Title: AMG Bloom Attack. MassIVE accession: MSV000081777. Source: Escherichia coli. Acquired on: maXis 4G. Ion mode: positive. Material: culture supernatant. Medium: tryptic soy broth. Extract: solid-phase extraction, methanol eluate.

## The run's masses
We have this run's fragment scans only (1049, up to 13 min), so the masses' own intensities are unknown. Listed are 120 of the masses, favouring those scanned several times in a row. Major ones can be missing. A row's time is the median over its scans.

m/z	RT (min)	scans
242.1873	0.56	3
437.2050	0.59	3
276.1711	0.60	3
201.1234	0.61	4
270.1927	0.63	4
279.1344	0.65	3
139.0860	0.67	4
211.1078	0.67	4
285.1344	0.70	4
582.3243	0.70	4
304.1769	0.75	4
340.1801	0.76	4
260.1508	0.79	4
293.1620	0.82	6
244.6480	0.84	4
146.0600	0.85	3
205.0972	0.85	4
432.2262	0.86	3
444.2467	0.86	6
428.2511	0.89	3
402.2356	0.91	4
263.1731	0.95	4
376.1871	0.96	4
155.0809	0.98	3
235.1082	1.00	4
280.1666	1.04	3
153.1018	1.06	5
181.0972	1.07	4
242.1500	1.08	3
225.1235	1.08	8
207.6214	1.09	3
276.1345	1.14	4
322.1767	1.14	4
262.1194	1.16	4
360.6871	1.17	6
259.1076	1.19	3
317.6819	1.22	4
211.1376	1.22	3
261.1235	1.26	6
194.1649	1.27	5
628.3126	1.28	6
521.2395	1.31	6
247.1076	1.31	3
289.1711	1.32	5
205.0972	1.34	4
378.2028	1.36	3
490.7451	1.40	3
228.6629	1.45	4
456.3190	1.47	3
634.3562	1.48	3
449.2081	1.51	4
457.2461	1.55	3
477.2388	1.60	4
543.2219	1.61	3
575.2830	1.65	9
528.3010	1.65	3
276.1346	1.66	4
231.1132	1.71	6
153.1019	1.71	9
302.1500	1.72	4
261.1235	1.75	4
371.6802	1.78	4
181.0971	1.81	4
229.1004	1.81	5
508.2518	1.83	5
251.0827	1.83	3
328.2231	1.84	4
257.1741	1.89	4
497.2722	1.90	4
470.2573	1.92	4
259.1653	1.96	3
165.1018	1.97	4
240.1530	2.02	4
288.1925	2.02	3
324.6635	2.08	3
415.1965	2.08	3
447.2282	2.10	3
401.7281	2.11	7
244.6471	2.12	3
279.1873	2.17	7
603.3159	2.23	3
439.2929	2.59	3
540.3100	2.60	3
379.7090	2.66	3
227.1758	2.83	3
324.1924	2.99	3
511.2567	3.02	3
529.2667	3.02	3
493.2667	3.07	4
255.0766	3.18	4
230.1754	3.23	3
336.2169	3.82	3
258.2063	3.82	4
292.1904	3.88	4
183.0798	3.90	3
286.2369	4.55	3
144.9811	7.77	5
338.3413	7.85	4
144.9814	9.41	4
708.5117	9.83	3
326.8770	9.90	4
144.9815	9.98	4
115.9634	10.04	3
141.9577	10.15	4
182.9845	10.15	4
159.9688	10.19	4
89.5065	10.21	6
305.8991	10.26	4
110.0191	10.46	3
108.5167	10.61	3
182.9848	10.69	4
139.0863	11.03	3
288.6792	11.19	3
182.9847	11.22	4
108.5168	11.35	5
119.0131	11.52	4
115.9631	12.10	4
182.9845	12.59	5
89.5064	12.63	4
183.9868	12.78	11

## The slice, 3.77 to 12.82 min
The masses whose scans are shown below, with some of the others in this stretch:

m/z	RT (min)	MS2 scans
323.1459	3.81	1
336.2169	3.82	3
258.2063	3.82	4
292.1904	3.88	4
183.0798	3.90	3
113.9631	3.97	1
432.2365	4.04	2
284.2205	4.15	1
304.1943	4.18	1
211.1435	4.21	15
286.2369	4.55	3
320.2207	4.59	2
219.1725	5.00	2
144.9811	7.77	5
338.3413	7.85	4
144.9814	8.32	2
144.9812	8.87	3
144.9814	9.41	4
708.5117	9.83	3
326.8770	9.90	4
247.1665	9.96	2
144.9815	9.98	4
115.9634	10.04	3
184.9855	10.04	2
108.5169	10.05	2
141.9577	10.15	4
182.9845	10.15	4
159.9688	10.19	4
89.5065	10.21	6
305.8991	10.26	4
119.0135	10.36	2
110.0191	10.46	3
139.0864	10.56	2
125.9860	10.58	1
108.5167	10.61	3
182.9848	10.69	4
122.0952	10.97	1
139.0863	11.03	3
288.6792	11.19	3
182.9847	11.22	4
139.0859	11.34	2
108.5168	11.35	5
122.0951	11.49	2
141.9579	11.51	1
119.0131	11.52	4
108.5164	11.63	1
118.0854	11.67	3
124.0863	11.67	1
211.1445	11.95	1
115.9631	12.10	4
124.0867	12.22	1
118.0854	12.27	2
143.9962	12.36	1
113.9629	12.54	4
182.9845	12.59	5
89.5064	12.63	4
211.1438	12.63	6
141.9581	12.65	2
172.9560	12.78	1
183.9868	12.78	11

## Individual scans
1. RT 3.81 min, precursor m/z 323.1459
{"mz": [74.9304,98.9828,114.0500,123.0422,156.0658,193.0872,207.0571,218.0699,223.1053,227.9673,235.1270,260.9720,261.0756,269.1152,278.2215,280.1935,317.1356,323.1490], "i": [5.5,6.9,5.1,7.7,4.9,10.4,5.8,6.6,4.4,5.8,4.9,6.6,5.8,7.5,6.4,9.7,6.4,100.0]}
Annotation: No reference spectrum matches. No formula scored well.

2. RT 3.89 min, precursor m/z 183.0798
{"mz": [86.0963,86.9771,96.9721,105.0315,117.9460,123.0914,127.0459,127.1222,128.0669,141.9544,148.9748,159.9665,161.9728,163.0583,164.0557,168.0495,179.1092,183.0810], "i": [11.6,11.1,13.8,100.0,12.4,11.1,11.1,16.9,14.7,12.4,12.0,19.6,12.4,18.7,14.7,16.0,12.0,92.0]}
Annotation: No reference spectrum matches. No formula scored well. Mass differences fit C6H6 to 105.0315. Low-mass fragments fit 86.0963 C5H12N+.

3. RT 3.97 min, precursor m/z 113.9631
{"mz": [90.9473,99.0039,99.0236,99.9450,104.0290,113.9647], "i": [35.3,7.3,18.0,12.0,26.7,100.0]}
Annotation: Reads as iron adduct ion (FeC2H4NO+). This scan alone may not settle the call.

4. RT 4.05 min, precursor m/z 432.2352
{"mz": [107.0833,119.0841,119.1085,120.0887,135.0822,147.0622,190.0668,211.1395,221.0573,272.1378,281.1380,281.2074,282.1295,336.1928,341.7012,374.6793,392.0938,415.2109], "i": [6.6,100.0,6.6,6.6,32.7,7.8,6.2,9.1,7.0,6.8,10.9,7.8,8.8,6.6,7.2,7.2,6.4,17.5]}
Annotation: Tentative composition C24H34NO6+. This scan alone may not settle the call.
Fragment ions: 107.0833 = C8H11+ | 119.0841 = C9H11+ | 221.0573 = C15H9O2+ | 281.1380 = C15H21O5+ | 281.2074 = C17H29O3+ | 282.1295 = C14H20NO5+ | 336.1928 = C22H26NO2+ | 415.2109 = C24H31O6+

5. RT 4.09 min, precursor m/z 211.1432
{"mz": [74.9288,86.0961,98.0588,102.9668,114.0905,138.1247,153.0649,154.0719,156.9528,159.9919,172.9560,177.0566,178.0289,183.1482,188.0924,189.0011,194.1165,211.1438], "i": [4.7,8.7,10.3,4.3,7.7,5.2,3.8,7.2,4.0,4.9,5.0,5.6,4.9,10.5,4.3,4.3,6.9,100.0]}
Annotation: [M+H]+ of C11H18N2O2; a weak lead is Cyclo(proline-leucine), CC(C)CC1NC(=O)C2CCCN2C1=O or something close to it.

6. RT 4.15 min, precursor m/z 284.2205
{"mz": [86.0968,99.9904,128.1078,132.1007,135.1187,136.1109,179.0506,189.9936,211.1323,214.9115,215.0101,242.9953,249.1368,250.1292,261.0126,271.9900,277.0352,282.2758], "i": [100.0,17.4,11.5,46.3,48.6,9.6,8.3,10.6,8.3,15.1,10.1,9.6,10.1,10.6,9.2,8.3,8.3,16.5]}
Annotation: C16H30NO3+; most likely C16H29NO3 as [M+H]+. No structure assigned. Likely class: Carboxylic acids and derivatives.
Fragment ions: 86.0968 = C5H12N+ | 128.1078 = C7H14NO+ | 132.1007 = C6H14NO2+ | 136.1109 = C9H14N+ | 211.1323 = C12H19O3+

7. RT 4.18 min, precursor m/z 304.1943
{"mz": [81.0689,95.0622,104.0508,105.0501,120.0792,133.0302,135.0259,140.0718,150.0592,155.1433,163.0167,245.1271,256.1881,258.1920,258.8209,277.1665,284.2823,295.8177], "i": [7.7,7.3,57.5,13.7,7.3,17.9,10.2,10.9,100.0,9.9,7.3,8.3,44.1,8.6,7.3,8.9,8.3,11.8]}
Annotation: Likely 2-(decanoylamino)-4-methylsulfanylbutanoic acid, CCCCCCCCCC(=O)NC(CCSC)C(=O)O or a close isomer (C15H29NO3S, [M+H]+). Likely class: Carboxylic acids and derivatives.
Fragment ions: 81.0689 = C6H9+ | 104.0508 = C4H10NS+ | 120.0792 = C8H10N+ | 133.0302 = C5H9O2S+ | 135.0259 = C8H7S+ | 150.0592 = C5H12NO2S+ | 155.1433 = C10H19O+ | 256.1881 = C14H26NO3+
Possible structures for C15H29NO3S [M+H]+ (probability): 2-(decanoylamino)-4-methylsulfanylbutanoic acid, CCCCCCCCCC(=O)NC(CCSC)C(=O)O: 43% | not listed: 57%

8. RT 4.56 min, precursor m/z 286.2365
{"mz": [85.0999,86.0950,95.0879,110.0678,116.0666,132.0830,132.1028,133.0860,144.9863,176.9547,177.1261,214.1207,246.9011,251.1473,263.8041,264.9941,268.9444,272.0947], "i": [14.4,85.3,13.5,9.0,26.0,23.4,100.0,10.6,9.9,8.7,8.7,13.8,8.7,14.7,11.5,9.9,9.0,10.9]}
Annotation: C16H32NO3+; most likely C16H31NO3 as [M+H]+. No structure assigned. Likely class: Carboxylic acids and derivatives.
Fragment ions: 85.0999 = C6H13+ | 86.0950 = C5H12N+ | 132.1028 = C6H14NO2+
Possible structures for C16H31NO3 [M+H]+ (probability): Leu-C10:0, CCCCCCCCCC(=O)NC(CC(C)C)C(=O)O: 42% | 2-(decanoylamino)hexanoic acid, CCCCCCCCCC(=O)NC(CCCC)C(=O)O: 16% | 2-(decanoylamino)-3-methylpentanoic acid, CCCCCCCCCC(=O)NC(C(=O)O)C(C)CC (in silico): 3% | not listed: 39%

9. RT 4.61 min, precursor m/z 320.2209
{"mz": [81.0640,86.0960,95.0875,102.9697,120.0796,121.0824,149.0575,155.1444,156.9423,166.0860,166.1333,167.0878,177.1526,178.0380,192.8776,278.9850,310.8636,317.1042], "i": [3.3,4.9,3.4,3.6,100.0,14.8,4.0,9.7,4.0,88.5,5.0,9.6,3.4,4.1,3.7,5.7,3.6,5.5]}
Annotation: [M+H]+ of C19H29NO3; a weak lead is Phe-C10:0, CCCCCCCCCC(=O)NC(Cc1ccccc1)C(=O)O or something close to it. This scan alone may not settle the call.
Fragment ions: 86.0960 = C5H12N+ | 120.0796 = C8H10N+ | 166.0860 = C9H12NO2+
Possible structures for C19H29NO3 [M+H]+ (probability): Phe-C10:0, CCCCCCCCCC(=O)NC(Cc1ccccc1)C(=O)O: 19% | 2-(3,7-dimethyloctanoylamino)-3-phenylpropanoic acid, CC(C)CCCC(C)CC(=O)NC(Cc1ccccc1)C(=O)O: 10% | not listed: 71%

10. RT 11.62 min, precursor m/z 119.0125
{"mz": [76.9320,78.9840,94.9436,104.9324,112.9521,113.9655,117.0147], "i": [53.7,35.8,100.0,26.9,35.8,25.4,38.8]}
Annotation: Likely inorganic or metal-containing ion.

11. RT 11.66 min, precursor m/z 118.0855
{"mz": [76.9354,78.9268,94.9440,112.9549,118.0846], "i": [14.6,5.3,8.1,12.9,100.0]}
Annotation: The ion is C5H12NO2+. This scan alone may not settle the call.

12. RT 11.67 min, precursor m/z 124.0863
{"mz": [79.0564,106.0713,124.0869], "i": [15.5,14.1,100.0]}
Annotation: The ion is C6H10N3+. This scan alone may not settle the call.

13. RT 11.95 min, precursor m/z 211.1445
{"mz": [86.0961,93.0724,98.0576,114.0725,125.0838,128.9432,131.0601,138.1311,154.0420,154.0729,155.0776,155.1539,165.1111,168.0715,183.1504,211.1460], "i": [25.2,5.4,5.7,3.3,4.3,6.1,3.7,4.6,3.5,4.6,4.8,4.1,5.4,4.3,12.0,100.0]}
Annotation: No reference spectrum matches. No formula scored well. Low-mass fragments fit 155.1539 C9H19N2+, 86.0961 C5H12N+.

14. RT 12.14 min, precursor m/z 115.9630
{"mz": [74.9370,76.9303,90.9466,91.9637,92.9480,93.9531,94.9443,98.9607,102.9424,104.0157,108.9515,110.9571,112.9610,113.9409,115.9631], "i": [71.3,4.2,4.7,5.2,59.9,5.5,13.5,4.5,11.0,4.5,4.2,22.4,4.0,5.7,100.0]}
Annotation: Likely inorganic or metal-containing ion.

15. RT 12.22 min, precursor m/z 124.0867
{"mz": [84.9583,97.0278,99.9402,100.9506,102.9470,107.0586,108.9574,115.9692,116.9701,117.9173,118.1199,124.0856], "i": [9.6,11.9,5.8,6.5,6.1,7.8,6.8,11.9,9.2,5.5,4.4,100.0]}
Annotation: Tentative composition C6H10N3+. This scan alone may not settle the call.

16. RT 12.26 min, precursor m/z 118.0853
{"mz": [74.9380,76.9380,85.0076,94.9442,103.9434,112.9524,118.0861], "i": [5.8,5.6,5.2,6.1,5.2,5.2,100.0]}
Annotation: Tentative composition C5H12NO2+. This scan alone may not settle the call.

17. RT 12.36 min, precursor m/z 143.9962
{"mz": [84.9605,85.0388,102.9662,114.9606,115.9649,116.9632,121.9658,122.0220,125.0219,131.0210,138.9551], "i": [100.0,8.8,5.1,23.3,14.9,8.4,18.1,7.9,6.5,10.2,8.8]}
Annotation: Likely inorganic or metal-containing ion.

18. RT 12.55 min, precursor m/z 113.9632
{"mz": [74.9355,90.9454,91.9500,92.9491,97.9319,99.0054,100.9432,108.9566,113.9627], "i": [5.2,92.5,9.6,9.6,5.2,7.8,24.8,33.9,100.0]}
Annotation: Likely inorganic or metal-containing ion.

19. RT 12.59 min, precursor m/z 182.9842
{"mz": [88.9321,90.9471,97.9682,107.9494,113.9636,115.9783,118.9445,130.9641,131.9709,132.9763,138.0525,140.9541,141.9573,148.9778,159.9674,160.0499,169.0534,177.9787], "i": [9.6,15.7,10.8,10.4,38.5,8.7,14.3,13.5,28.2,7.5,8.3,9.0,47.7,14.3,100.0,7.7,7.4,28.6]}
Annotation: Likely inorganic or metal-containing ion.

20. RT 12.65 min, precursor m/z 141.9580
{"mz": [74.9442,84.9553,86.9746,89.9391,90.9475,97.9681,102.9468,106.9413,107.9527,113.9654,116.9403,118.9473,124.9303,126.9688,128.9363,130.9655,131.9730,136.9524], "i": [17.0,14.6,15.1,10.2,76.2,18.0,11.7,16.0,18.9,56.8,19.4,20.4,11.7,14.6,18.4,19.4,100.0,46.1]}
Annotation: Likely inorganic or metal-containing ion.

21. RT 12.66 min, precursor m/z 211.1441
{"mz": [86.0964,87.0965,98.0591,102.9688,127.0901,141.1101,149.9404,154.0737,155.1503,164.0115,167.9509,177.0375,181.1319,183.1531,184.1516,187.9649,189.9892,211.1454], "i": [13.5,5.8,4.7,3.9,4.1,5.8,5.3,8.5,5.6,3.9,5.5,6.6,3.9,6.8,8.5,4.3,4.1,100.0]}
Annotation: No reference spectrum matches. No formula scored well. Mass differences fit CH2O to 181.1319. Low-mass fragments fit 86.0964 C5H12N+.

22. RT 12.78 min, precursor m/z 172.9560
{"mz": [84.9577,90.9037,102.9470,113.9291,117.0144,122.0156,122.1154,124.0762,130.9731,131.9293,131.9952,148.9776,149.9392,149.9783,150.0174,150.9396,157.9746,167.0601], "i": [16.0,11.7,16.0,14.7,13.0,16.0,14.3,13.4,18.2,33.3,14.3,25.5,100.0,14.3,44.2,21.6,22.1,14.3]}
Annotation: Likely inorganic or metal-containing ion. This scan alone may not settle the call.

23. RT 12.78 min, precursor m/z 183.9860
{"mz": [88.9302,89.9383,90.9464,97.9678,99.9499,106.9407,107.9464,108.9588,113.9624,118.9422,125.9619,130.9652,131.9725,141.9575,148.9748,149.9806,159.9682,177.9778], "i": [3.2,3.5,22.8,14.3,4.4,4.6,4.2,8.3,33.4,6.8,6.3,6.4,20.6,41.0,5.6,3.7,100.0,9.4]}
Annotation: Likely inorganic or metal-containing ion.

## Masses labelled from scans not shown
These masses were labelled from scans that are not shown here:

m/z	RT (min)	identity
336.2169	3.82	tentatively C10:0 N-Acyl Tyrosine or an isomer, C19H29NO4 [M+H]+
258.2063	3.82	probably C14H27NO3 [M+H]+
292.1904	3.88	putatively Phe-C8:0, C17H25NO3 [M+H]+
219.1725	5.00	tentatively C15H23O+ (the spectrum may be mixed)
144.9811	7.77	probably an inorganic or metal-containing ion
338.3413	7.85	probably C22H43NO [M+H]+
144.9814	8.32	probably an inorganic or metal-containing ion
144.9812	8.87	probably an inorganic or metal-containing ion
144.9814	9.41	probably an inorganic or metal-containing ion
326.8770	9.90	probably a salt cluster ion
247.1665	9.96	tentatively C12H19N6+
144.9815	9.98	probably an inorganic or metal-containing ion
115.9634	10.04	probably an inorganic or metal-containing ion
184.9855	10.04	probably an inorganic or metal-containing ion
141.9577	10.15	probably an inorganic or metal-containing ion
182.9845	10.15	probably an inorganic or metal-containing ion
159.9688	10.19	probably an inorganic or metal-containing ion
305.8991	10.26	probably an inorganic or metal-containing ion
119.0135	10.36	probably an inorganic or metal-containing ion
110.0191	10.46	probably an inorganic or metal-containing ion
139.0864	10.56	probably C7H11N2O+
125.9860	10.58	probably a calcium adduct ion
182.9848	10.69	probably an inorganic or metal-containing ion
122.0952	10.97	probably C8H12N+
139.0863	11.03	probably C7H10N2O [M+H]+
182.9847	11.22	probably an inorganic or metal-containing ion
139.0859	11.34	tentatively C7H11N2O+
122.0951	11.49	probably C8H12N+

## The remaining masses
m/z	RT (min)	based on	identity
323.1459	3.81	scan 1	not assigned
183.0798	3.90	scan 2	not assigned
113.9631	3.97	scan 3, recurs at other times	probably an iron adduct ion (perhaps background, or a peak's tail)
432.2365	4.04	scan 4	tentatively C24H34NO6+
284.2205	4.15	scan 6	probably C16H29NO3 [M+H]+
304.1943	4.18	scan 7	likely 2-(decanoylamino)-4-methylsulfanylbutanoic acid or an isomer, C15H29NO3S [M+H]+
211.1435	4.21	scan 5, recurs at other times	tentatively Cyclo(proline-leucine) or an isomer, C11H18N2O2 [M+H]+ (perhaps background, or a peak's tail)
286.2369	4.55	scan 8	probably C16H31NO3 [M+H]+
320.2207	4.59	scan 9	tentatively Phe-C10:0 or an isomer, C19H29NO3 [M+H]+
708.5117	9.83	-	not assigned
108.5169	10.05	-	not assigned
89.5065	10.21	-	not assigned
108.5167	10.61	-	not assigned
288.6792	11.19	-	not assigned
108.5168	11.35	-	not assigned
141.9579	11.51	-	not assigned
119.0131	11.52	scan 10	probably an inorganic or metal-containing ion
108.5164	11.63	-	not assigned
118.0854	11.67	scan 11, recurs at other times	probably C5H12NO2+ (perhaps background, or a peak's tail)
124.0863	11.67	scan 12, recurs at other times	probably C6H10N3+ (perhaps background, or a peak's tail)
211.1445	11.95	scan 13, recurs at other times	not assigned (perhaps background, or a peak's tail)
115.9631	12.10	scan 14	probably an inorganic or metal-containing ion
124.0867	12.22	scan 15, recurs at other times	tentatively C6H10N3+ (perhaps background, or a peak's tail)
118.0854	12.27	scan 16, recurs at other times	tentatively C5H12NO2+ (perhaps background, or a peak's tail)
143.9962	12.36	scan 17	probably an inorganic or metal-containing ion
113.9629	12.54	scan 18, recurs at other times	probably an inorganic or metal-containing ion (perhaps background, or a peak's tail)
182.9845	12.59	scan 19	probably an inorganic or metal-containing ion
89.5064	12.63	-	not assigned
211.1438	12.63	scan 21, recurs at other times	not assigned (perhaps background, or a peak's tail)
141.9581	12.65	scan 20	probably an inorganic or metal-containing ion
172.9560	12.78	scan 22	probably an inorganic or metal-containing ion
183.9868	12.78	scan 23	probably an inorganic or metal-containing ion